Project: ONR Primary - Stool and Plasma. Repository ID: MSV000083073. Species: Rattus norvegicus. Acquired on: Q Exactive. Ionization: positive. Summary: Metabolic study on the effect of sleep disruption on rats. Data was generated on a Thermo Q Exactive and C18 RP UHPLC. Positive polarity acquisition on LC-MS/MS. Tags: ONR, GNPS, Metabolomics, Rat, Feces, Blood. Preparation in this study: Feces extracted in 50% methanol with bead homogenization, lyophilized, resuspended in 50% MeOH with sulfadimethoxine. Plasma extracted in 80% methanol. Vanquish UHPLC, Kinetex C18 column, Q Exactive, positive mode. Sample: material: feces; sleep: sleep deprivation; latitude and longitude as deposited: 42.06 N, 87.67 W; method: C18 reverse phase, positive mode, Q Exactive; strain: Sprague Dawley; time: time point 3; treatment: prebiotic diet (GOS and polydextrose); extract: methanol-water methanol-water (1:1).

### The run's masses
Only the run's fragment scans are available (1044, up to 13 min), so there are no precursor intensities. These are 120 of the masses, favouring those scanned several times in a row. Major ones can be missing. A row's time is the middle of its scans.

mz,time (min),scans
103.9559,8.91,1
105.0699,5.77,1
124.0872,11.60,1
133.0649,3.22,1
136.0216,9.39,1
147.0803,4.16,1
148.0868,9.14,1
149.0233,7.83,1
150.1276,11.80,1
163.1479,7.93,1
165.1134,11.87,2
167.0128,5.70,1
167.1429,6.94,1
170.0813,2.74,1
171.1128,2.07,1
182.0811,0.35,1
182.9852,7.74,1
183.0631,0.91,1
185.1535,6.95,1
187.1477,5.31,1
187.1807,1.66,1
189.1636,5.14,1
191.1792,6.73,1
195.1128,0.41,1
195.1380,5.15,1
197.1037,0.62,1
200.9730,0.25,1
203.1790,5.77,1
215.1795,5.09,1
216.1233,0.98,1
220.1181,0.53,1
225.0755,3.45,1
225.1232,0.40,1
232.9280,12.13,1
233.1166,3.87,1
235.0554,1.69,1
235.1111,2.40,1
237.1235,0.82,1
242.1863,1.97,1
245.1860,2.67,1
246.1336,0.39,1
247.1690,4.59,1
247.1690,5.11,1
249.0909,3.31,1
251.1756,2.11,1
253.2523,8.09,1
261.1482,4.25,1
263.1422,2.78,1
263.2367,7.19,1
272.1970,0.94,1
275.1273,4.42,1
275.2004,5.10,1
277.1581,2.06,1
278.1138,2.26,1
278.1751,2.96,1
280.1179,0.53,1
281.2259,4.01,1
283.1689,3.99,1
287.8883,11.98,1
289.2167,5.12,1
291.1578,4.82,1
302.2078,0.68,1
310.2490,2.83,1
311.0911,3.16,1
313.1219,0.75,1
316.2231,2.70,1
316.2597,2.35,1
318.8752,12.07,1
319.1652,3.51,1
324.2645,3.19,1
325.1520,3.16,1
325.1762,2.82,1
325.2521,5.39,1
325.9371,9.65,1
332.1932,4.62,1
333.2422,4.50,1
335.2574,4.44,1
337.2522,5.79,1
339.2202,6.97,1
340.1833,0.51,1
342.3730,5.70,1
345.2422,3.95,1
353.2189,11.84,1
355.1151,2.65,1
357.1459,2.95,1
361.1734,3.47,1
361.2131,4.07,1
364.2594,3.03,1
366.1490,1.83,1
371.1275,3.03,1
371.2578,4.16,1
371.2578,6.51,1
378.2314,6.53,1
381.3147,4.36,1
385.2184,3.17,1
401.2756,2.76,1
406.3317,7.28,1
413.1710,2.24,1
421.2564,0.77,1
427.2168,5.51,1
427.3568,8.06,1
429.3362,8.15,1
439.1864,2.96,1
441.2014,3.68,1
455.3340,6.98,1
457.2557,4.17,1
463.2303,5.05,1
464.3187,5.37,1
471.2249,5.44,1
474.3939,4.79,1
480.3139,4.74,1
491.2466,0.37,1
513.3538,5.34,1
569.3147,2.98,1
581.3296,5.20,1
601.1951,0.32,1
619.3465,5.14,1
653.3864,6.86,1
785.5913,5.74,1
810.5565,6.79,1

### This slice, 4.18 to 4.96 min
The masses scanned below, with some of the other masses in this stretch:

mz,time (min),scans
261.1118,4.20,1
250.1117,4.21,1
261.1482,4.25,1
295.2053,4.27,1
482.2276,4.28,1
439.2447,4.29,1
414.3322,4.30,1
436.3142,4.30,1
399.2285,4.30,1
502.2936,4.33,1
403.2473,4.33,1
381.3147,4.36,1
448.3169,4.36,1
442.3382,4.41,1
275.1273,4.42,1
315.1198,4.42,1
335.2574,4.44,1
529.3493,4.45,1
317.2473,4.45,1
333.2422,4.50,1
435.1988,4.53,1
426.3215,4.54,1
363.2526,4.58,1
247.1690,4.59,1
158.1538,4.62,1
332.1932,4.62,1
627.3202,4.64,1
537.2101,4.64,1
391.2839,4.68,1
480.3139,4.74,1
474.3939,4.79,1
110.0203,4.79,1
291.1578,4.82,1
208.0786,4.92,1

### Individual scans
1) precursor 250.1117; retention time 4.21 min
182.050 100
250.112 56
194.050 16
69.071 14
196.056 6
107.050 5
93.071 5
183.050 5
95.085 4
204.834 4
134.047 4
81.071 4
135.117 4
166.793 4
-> Tentatively N-(3-methylbut-2-enyl)-2-methylsulfanyl-7H-purin-6-amine, CSc1nc(NCC=C(C)C)c2[nH]cnc2n1 (C11H15N5S, [M+H]+).
Peaks:
  69.071 = C5H9+
  93.071 = C7H9+
  95.085 = C7H11+
  182.050 = C6H8N5S+ (C5H8 lost)
  194.050 = C7H8N5S+ (C4H8 lost)
  250.112 = C11H16N5S+ precursor
Ranked candidates for C11H15N5S [M+H]+:
  N-(3-methylbut-2-enyl)-2-methylsulfanyl-7H-purin-6-amine, CSc1nc(NCC=C(C)C)c2[nH]cnc2n1 0.60
  none of these 0.40

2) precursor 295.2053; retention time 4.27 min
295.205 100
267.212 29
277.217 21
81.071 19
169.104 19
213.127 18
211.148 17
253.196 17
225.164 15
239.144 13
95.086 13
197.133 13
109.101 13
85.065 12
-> Best ion formula, uncertain: C21H27O+.
Peaks:
  81.071 = C6H9+
  85.065 = C5H9O+
  95.086 = C7H11+
  109.101 = C8H13+
  197.133 = C15H17+ (C6H10O lost)
  211.148 = C16H19+ (C5H8O lost)
  213.127 = C15H17O+ (C6H10 lost)
  225.164 = C17H21+ (C4H6O lost)
  239.144 = C17H19O+ (C4H8 lost)
  253.196 = C19H25+ (C2H2O lost)
  267.212 = C20H27+ (CO lost)
  295.205 = C21H27O+ precursor

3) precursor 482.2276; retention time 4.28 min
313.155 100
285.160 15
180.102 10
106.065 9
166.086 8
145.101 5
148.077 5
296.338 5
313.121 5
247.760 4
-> By mass alone: 145.101 C11H13+, 106.065 C7H8N+. Ranked ion formulas (unconfirmed): C22H38NNaO7P+ 0.32; C26H32N3O6+ 0.13.

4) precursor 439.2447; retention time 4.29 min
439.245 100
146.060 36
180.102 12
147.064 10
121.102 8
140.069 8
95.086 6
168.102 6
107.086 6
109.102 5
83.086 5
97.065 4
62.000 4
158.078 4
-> Best ion formula, uncertain: C25H36NaO5+.

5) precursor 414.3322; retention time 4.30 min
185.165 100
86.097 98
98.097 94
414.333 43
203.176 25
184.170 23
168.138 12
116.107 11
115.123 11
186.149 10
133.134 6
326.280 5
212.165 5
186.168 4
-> Ion C22H44N3O4+, likely [M+H]+ of C22H43N3O4; structure open. Likely class: Carboxylic acids and derivatives.
Peaks:
  86.097 = C5H12N+
  98.097 = C6H12N+
  115.123 = C6H15N2+
  116.107 = C6H14NO+
  133.134 = C6H17N2O+
  168.138 = C10H18NO+
  184.170 = C11H22NO+
  185.165 = C10H21N2O+
  186.149 = C10H20NO2+
  203.176 = C10H23N2O2+
  212.165 = C12H22NO2+
  326.280 = C18H36N3O2+ (C4H8O2 lost)
  414.333 = C22H44N3O4+ precursor

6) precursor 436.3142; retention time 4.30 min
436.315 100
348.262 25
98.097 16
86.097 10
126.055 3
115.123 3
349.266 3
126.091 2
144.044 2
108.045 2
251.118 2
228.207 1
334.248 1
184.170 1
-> Elutes with scan 5, and together they fit one molecule, C22H43N3O4, as [M+H]+ there and [M+Na]+ here. So this ion is probably C22H43N3NaO4+.
Peaks:
  86.097 = C5H12N+
  98.097 = C6H12N+
  108.045 = C6H6NO+
  115.123 = C6H15N2+
  126.055 = C6H8NO2+
  126.091 = C7H12NO+
  144.044 = C9H6NO+
  184.170 = C11H22NO+
  228.207 = C12H26N3O+
  334.248 = C17H33N3NaO2+
  348.262 = C18H35N3NaO2+ (C4H8O2 lost)
  436.315 = C22H43N3NaO4+ precursor

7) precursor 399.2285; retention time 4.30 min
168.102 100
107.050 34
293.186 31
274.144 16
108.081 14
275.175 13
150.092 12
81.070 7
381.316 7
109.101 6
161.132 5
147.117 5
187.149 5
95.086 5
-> Ion C23H31N2O4+, likely [M+H]+ of C23H30N2O4; structure open.
Peaks:
  81.070 = C6H9+
  95.086 = C7H11+
  107.050 = C7H7O+
  108.081 = C7H10N+
  109.101 = C8H13+
  147.117 = C11H15+
  150.092 = C9H12NO+
  161.132 = C12H17+
  168.102 = C9H14NO2+
  187.149 = C14H19+
  274.144 = C16H20NO3+
  293.186 = C16H25N2O3+

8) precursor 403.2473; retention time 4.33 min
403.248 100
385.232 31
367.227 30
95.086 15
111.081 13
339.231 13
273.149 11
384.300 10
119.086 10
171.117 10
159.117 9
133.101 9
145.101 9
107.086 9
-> Ion C24H35O5+, likely [M+H]+ of C24H34O5; structure open.
Peaks:
  95.086 = C7H11+
  107.086 = C8H11+
  111.081 = C7H11O+
  119.086 = C9H11+
  133.101 = C10H13+
  145.101 = C11H13+
  159.117 = C12H15+
  171.117 = C13H15+
  273.149 = C17H21O3+
  339.231 = C23H31O2+ (CH2O2 + H2O lost)
  367.227 = C24H31O3+ (2 H2O lost)
  403.248 = C24H35O5+ precursor

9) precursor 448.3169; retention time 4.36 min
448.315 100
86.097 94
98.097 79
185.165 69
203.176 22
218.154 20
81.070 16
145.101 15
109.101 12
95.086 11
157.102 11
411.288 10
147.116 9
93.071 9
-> Ranked ion formulas (unconfirmed): C25H42N3O4+ 0.62. The first would be C25H41N3O4 as [M+H]+. If C25H42N3O4+: peaks explained: 218.154 C14H20NO+, 203.176 C10H23N2O2+, 185.165 C10H21N2O+, 157.102 C12H13+, 147.116 C11H15+, 145.101 C11H13+, 109.101 C8H13+, 98.097 C6H12N+, 95.086 C7H11+, 93.071 C7H9+, 86.097 C5H12N+, 81.070 C6H9+.

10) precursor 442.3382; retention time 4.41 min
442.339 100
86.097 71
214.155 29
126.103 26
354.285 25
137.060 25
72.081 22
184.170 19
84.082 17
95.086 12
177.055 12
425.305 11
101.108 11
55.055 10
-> By mass alone: 126.103 C6H12N3+, 101.108 C5H13N2+, 95.086 C7H11+, 86.097 C5H12N+, 84.082 C5H10N+, 72.081 C4H10N+. Commonly read as 86.097 (leucine or isoleucine immonium), 84.082 (lysine or pipecolate immonium), though other structures fit. Ranked ion formulas (unconfirmed): C22H44N5O4+ 0.29.

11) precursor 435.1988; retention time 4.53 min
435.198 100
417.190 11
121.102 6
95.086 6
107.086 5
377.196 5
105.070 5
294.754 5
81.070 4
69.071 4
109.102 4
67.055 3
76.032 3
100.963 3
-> Best ion formula, uncertain: C21H32NaO8+.
Peaks:
  67.055 = C5H7+
  69.071 = C5H9+
  76.032 = C6H4+•
  81.070 = C6H9+
  95.086 = C7H11+
  105.070 = C8H9+
  107.086 = C8H11+
  109.102 = C8H13+
  121.102 = C9H13+
  377.196 = C21H29O6+
  417.190 = C21H30NaO7+ (H2O lost)
  435.198 = C21H32NaO8+ precursor

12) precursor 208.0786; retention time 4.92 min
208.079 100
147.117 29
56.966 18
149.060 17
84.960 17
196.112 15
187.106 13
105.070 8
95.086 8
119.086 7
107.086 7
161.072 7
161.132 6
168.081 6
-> By mass alone: 119.086 C9H11+, 107.086 C8H11+, 105.070 C8H9+, 95.086 C7H11+.

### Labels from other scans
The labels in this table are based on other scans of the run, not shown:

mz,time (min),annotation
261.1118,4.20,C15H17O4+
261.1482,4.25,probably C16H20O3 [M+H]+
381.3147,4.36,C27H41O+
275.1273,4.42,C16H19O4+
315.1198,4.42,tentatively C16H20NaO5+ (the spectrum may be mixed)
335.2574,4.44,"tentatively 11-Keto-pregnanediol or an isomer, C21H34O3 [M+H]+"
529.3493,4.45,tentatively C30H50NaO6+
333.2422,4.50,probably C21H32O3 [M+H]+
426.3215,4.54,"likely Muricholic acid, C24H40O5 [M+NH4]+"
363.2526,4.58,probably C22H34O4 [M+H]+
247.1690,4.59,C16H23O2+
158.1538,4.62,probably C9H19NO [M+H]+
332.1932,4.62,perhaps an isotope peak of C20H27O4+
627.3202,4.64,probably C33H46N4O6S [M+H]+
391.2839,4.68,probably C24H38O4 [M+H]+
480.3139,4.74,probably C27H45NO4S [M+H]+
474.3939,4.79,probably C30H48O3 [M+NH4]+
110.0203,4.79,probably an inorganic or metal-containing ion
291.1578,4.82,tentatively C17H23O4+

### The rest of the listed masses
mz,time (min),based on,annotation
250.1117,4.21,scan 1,"tentatively N-(3-methylbut-2-enyl)-2-methylsulfanyl-7H-purin-6-amine, C11H15N5S [M+H]+"
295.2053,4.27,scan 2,tentatively C21H27O+
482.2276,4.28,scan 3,unknown
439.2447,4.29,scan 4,tentatively C25H36NaO5+
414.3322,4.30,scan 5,probably C22H43N3O4 [M+H]+
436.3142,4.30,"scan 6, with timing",probably [M+Na]+ of the molecule that gives 414.3322 (C22H43N3O4)
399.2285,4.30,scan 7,probably C23H30N2O4 [M+H]+
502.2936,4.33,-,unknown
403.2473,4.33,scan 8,probably C24H34O5 [M+H]+
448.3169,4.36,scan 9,unknown
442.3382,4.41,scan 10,unknown
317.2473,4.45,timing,probably [M+H-H2O]+ of the molecule that gives 335.2574 (tentatively 11-Keto-pregnanediol or an isomer)
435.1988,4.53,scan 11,tentatively C21H32NaO8+
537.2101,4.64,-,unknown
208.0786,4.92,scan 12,unknown

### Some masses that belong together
- At 4.30 min, 2 masses probably come from one molecule, C22H43N3O4: 414.3322 [M+H]+ and 436.3142 [M+Na]+.
- At 4.44 min, 2 masses probably come from one molecule, tentatively 11-Keto-pregnanediol or an isomer (C21H34O3): 335.2574 [M+H]+ and 317.2473 [M+H-H2O]+.